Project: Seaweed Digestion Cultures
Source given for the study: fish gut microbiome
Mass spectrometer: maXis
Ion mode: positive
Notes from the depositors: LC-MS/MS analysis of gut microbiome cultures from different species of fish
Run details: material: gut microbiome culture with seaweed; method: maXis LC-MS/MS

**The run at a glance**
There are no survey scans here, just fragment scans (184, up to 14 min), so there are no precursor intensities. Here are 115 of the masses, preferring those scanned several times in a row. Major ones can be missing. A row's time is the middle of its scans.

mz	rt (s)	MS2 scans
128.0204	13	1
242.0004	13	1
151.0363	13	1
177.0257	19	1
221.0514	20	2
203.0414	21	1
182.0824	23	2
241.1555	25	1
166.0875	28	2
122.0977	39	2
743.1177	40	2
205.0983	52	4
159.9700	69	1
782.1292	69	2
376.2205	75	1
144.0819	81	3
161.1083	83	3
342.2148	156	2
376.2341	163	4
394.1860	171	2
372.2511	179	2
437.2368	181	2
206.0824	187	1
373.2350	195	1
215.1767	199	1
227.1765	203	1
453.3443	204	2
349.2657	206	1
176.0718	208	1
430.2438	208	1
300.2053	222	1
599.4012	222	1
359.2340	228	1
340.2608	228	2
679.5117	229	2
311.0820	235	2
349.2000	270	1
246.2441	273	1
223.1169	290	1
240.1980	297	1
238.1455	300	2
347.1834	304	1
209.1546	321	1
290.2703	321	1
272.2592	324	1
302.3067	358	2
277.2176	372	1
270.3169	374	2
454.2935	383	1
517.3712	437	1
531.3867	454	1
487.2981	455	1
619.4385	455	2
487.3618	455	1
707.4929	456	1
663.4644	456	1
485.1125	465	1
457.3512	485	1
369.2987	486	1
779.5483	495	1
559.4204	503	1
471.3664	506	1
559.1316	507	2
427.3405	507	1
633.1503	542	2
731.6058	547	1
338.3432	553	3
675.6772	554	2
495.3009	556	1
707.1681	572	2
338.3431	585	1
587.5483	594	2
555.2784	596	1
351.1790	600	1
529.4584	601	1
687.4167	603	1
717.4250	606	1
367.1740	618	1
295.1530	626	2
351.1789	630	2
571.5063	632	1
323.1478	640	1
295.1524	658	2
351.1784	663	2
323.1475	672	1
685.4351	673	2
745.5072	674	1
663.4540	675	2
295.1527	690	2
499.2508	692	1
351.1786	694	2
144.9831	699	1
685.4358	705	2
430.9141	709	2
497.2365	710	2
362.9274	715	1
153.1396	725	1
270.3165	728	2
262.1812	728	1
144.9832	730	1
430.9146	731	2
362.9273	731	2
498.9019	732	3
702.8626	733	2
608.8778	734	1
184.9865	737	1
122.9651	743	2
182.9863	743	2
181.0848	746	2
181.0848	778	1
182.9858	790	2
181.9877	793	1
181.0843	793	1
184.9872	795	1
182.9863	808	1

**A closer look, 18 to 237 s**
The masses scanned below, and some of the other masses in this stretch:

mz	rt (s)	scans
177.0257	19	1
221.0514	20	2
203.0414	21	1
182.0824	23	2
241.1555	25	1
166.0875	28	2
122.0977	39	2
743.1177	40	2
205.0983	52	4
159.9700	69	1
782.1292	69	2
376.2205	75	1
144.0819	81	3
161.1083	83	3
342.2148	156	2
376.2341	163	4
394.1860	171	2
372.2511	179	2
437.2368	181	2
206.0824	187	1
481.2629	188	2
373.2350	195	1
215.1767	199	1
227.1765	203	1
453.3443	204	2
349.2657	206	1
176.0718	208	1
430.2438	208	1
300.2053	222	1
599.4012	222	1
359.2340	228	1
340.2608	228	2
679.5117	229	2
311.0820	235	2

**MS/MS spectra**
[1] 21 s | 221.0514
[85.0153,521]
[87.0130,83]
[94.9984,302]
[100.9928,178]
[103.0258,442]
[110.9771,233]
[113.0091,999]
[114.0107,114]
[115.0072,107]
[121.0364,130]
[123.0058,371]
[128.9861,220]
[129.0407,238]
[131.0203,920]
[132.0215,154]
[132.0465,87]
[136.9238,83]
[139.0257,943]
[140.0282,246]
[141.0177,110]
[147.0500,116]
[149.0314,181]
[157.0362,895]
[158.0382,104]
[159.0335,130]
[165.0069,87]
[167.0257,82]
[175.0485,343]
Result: Precursor loses CH2O2 + H2O to 157.0362, C2H2O3 to 147.0500. Formula: undetermined. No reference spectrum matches.

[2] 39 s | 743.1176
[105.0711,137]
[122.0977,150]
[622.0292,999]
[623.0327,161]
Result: Small ions: 122.0977 C8H12N+, 105.0711 C8H9+. Formula: undetermined. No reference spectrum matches.

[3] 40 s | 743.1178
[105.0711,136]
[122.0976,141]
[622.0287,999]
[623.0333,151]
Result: Small ions: 122.0976 C8H12N+, 105.0711 C8H9+. Formula: undetermined. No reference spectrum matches.

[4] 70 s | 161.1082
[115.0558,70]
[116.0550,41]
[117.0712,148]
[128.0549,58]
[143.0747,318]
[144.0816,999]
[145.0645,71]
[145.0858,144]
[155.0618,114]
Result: Likely Tryptamine, NCCc1c[nH]c2ccccc12 (C10H12N2, [M+H]+). Estimated probability 0.83.
Candidates for C10H12N2 [M+H]+, with the chance of each: Tryptamine, NCCc1c[nH]c2ccccc12 (0.83); none of these (0.17)
Peak formulas, by exact mass: 144.0816: C10H10N+ (NH3 lost); 117.0712: C9H9+ (CH4N2 lost); 115.0558: C9H7+ (CH6N2 lost)

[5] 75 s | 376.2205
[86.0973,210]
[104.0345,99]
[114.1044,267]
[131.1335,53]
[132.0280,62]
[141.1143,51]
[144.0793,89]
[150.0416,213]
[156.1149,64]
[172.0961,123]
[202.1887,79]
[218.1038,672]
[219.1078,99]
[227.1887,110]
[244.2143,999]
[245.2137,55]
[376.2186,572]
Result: Small ions: 104.0345 C3H6NO3+, 86.0973 C5H12N+. Commonly read as 86.0973 (leucine or isoleucine immonium), though other structures fit. Formula: undetermined. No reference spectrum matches.

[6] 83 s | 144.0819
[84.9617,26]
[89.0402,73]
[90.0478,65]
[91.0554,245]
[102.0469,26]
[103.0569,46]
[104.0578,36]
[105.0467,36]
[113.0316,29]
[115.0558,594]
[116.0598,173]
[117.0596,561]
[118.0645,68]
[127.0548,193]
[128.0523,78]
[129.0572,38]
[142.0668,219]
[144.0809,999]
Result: This mass peaks at the same time as that of scan 4, and together they fit one molecule, C10H12N2, as [M+H]+ there and [M+H-NH3]+ here. That would make the ion C10H10N+.
Peak formulas, by exact mass: 144.0809: C10H10N+ (precursor); 128.0523: C9H6N+ (CH4 lost); 127.0548: C10H7+ (NH3 lost); 115.0558: C9H7+ (CH3N lost); 91.0554: C7H7+ (C3H3N lost); 89.0402: C7H5+ (C3H5N lost)

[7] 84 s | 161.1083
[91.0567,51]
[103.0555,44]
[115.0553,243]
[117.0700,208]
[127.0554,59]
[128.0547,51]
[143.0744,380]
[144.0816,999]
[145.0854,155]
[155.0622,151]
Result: Likely Tryptamine, NCCc1c[nH]c2ccccc12 (C10H12N2, [M+H]+). Estimated probability 0.83.
Candidates for C10H12N2 [M+H]+, with the chance of each: Tryptamine, NCCc1c[nH]c2ccccc12 (0.83); none of these (0.17)
Peak formulas, by exact mass: 144.0816: C10H10N+ (NH3 lost); 117.0700: C9H9+ (CH4N2 lost); 115.0553: C9H7+ (CH6N2 lost); 103.0555: C8H7+ (C2H6N2 lost); 91.0567: C7H7+ (C3H6N2 lost)

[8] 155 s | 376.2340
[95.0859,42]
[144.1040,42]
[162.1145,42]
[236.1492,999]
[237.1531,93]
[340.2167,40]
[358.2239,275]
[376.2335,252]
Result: Ion formula probably C18H34NO7+.

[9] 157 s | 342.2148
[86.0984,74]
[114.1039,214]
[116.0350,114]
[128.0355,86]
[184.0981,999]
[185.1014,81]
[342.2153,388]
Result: Ion C15H28N5O4+, likely [M+H]+ of C15H27N5O4; structure open. Estimated probability 0.99.
Peak formulas, by exact mass: 342.2153: C15H28N5O4+ (precursor); 184.0981: C9H14NO3+; 128.0355: C5H6NO3+; 116.0350: C4H6NO3+; 114.1039: C5H12N3+; 86.0984: C5H12N+

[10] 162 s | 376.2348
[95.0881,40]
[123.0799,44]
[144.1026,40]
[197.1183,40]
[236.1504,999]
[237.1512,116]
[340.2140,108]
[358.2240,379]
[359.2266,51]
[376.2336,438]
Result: A weak lead: LDGTS 8:1;O, C18H33NO7, [M+H]+. Estimated probability 0.65.
Peak formulas, by exact mass: 376.2336: C18H34NO7+ (precursor); 358.2240: C18H32NO6+ (H2O lost); 340.2140: C18H30NO5+ (2 H2O lost); 236.1504: C10H22NO5+; 197.1183: C11H17O3+; 144.1026: C7H14NO2+

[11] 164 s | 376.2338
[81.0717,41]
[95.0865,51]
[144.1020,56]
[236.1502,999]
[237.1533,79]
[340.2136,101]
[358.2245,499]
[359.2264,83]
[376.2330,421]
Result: A weak lead: LDGTS 8:1;O, C18H33NO7, [M+H]+. Estimated probability 0.66.
Peak formulas, by exact mass: 376.2330: C18H34NO7+ (precursor); 358.2245: C18H32NO6+ (H2O lost); 340.2136: C18H30NO5+ (2 H2O lost); 236.1502: C10H22NO5+; 144.1020: C7H14NO2+; 95.0865: C7H11+; 81.0717: C6H9+

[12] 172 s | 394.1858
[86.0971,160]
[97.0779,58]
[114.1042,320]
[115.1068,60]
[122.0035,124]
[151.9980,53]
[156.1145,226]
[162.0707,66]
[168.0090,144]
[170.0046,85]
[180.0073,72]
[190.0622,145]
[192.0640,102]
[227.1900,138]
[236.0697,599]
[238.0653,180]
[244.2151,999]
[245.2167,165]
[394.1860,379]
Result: Small ions: 97.0779 C5H9N2+, 86.0971 C5H12N+. Commonly read as 86.0971 (leucine or isoleucine immonium), though other structures fit. Formula: undetermined. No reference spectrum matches.

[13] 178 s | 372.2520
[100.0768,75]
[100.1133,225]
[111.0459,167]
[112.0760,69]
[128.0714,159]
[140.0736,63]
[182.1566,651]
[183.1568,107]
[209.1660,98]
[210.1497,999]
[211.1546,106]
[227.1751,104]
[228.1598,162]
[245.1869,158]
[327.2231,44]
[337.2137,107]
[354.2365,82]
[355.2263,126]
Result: Ion formula probably C18H34N3O5+. Estimated probability 0.67.
Candidates for C18H33N3O5 [M+H]+, with the chance of each: NC(=O)CCCCC(=O)NCCCCCCNC(=O)CCCCC(=O)O (in silico) (0.14); none of these (0.86)
Peak formulas, by exact mass: 355.2263: C18H31N2O5+ (NH3 lost); 337.2137: C18H29N2O4+ (H2O + NH3 lost); 245.1869: C12H25N2O3+; 228.1598: C12H22NO3+; 210.1497: C12H20NO2+; 209.1660: C12H21N2O+; 182.1566: C11H20NO+; 128.0714: C6H10NO2+; 112.0760: C6H10NO+; 111.0459: C6H7O2+; 100.1133: C6H14N+; 100.0768: C5H10NO+

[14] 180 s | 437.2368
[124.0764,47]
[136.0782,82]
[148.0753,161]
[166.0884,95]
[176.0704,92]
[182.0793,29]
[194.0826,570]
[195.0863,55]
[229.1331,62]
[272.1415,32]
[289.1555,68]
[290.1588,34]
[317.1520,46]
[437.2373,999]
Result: Composition C18H38NaO10+; not identified further. Another ion of the same compound would help confirm this.

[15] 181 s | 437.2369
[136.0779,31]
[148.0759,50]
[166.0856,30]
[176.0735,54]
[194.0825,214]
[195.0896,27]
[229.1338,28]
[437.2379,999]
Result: Composition C18H38NaO10+; not identified further. Another ion of the same compound would help confirm this.

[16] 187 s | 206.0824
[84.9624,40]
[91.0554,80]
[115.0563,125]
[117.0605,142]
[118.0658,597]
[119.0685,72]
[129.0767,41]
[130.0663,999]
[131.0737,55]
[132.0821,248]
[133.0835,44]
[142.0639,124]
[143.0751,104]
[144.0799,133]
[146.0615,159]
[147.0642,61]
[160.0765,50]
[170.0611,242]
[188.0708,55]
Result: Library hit: Indolelactic acid; C11H11NO3; [M+H]+; O=C(O)C(O)Cc1c[nH]c2ccccc12.
Peak formulas, by exact mass: 188.0708: C11H10NO2+ (H2O lost); 170.0611: C11H8NO+ (2 H2O lost); 160.0765: C10H10NO+ (CH2O2 lost); 146.0615: C9H8NO+ (C2H4O2 lost); 132.0821: C9H10N+ from *Cc1c[nH]c2ccccc12; 130.0663: C9H8N+ indolylmethyl (quinolinium); 118.0658: C8H8N+ from *c1c[nH]c2ccccc12; 115.0563: C9H7+ (C2H5NO3 lost); 91.0554: C7H7+

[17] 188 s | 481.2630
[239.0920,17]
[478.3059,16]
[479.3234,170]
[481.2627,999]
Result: Composition C20H42NaO11+; not identified further. Another ion of the same compound would help confirm this.

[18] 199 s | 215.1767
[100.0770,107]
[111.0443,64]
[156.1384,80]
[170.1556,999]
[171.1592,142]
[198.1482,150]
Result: Formula C11H22N2O2 ([M+H]+), rings plus double bonds: 2. No structure assigned.
Peak formulas, by exact mass: 170.1556: C10H20NO+ (CH3NO lost); 156.1384: C9H18NO+ (C2H5NO lost); 111.0443: C6H7O2+; 100.0770: C5H10NO+

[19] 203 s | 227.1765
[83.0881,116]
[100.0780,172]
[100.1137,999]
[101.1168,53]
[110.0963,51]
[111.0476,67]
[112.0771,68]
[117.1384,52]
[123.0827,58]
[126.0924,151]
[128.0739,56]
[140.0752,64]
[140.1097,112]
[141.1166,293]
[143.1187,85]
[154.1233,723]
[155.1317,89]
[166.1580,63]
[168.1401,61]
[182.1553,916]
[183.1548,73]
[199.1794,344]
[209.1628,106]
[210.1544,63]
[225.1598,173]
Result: Composition C12H23N2O2+; not identified further. Estimated probability 0.94.
Peak formulas, by exact mass: 182.1553: C11H20NO+ (CH3NO lost); 168.1401: C10H18NO+ (C2H5NO lost); 154.1233: C9H16NO+ (C3H7NO lost); 140.1097: C8H14NO+ (C4H9NO lost); 126.0924: C7H12NO+; 123.0827: C8H11O+; 117.1384: C6H17N2+; 112.0771: C6H10NO+; 110.0963: C7H12N+; 100.1137: C6H14N+; 100.0780: C5H10NO+

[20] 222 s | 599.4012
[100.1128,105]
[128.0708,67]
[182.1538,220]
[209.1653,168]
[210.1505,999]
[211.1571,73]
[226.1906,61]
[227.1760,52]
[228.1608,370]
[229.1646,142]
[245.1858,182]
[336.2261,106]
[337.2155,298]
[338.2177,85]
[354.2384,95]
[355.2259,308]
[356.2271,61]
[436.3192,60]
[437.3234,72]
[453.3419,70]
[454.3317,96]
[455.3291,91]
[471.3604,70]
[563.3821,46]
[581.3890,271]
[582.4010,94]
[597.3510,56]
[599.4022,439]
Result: Ion C30H55N4O8+, likely [M+H]+ of C30H54N4O8; structure open. Estimated probability 0.97.
Candidates for C30H54N4O8 [M+H]+, with the chance of each: O=C(O)CCCCC(=O)NCCCCCCNC(=O)CCCCC(=O)NCCCCCCNC(=O)CCCCC(=O)O (in silico) (0.10); none of these (0.90)
Peak formulas, by exact mass: 599.4022: C30H55N4O8+ (precursor); 563.3821: C30H51N4O6+ (2 H2O lost); 436.3192: C24H42N3O4+; 355.2259: C18H31N2O5+; 337.2155: C18H29N2O4+; 228.1608: C12H22NO3+; 227.1760: C12H23N2O2+; 211.1571: C10H19N4O+; 210.1505: C12H20NO2+; 209.1653: C12H21N2O+; 128.0708: C6H10NO2+; 100.1128: C6H14N+

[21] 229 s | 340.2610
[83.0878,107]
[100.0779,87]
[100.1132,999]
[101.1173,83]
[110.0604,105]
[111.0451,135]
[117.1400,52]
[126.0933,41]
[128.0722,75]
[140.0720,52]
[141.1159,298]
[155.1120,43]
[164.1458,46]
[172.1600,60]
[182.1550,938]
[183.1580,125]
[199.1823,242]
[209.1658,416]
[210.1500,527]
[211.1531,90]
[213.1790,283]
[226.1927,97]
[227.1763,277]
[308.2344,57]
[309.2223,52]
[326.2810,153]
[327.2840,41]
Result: Ion formula probably C18H34N3O3+. Estimated probability 0.61.
Candidates for C18H33N3O3 [M+H]+, with the chance of each: O=C1CCCCCNC(=O)CCCCC(=O)NCCCCCCN1 (in silico) (0.23); none of these (0.77)
Peak formulas, by exact mass: 309.2223: C17H29N2O3+ (CH5N lost); 308.2344: C17H30N3O2+ (CH4O lost); 227.1763: C12H23N2O2+; 226.1927: C12H24N3O+; 210.1500: C12H20NO2+; 209.1658: C12H21N2O+; 199.1823: C11H23N2O+; 182.1550: C11H20NO+; 164.1458: C11H18N+; 140.0720: C7H10NO2+; 128.0722: C6H10NO2+; 126.0933: C7H12NO+; 117.1400: C6H17N2+; 111.0451: C6H7O2+; 110.0604: C6H8NO+; 100.1132: C6H14N+; 100.0779: C5H10NO+; 83.0878: C6H11+

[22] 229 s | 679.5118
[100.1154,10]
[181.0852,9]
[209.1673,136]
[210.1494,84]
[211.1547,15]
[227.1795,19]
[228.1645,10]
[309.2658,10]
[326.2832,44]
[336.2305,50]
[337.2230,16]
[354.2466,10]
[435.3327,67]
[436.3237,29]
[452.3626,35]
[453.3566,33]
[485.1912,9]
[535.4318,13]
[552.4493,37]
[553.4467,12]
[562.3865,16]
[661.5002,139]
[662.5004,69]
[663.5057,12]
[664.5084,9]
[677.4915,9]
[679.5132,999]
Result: Ion formula probably C36H67N6O6+. Estimated probability 0.81.
Peak formulas, by exact mass: 679.5132: C36H67N6O6+ (precursor); 562.3865: C31H52N3O6+; 552.4493: C30H58N5O4+; 452.3626: C24H46N5O3+; 436.3237: C24H42N3O4+; 435.3327: C19H43N6O5+; 354.2466: C23H32NO2+; 337.2230: C12H29N6O5+; 326.2832: C18H36N3O2+; 209.1673: C12H21N2O+

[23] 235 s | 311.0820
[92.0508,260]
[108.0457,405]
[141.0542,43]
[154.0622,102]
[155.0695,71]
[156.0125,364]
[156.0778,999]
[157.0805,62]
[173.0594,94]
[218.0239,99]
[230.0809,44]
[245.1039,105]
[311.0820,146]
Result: Likely Sulfadimethoxine, COc1cc(NS(=O)(=O)c2ccc(N)cc2)nc(OC)n1 (C12H14N4O4S, [M+H]+). Estimated probability 0.79.
Candidates for C12H14N4O4S [M+H]+, with the chance of each: Sulfadimethoxine, COc1cc(NS(=O)(=O)c2ccc(N)cc2)nc(OC)n1 (0.79); sulphamoprine, COc1cc(OC)nc(NS(=O)(=O)c2ccc(N)cc2)n1 (0.09); Sulfadoxine, COc1ncnc(NS(=O)(=O)c2ccc(N)cc2)c1OC (0.05); none of these (0.07)
Peak formulas, by exact mass: 311.0820: C12H15N4O4S+ (precursor); 245.1039: C12H13N4O2+ (H2O2S lost); 218.0239: C6H8N3O4S+ from *S(=O)(=O)Nc1cc(OC)nc(OC)n1; 156.0778: C6H10N3O2+ from *Nc1cc(OC)nc(OC)n1; 156.0125: C6H6NO2S+ from *S(=O)(=O)c1ccc(N)cc1; 154.0622: C6H8N3O2+ from *Nc1cc(OC)nc(OC)n1; 108.0457: C6H6NO+; 92.0508: C6H6N+ from *c1ccc(N)cc1

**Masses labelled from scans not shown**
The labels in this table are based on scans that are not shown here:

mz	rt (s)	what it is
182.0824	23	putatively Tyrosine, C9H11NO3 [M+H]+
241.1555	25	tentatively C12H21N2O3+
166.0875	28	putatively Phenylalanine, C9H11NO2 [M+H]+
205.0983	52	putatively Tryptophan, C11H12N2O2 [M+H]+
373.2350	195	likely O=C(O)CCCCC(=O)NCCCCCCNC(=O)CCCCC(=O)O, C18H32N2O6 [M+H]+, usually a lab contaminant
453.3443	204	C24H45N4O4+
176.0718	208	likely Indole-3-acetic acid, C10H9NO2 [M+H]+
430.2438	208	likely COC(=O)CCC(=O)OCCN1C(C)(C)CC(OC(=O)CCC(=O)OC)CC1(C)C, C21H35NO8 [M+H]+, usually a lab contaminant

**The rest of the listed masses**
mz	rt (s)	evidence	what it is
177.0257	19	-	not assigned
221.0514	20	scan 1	not assigned
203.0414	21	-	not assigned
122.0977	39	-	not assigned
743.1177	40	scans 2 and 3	not assigned
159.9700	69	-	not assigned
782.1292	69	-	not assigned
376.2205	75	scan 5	not assigned
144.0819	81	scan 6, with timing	probably [M+H-NH3]+ of the molecule that gives 161.1083 (likely Tryptamine)
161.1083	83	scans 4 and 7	likely Tryptamine, C10H12N2 [M+H]+
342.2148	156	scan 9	probably C15H27N5O4 [M+H]+
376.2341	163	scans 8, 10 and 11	tentatively LDGTS 8:1;O, C18H33NO7 [M+H]+
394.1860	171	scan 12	not assigned
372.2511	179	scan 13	tentatively C18H34N3O5+
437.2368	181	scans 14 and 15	probably C18H38NaO10+
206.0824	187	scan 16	putatively Indolelactic acid, C11H11NO3 [M+H]+
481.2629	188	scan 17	probably C20H42NaO11+
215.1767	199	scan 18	probably C11H22N2O2 [M+H]+
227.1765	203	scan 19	C12H23N2O2+
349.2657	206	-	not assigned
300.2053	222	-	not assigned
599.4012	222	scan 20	probably C30H54N4O8 [M+H]+
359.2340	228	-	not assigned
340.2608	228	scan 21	tentatively C18H34N3O3+
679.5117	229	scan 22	tentatively C36H67N6O6+
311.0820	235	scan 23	likely Sulfadimethoxine, C12H14N4O4S [M+H]+, often an added standard

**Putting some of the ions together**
- At 83 s, 2 masses probably come from one molecule, likely Tryptamine (C10H12N2): 161.1083 [M+H]+ and 144.0819 [M+H-NH3]+.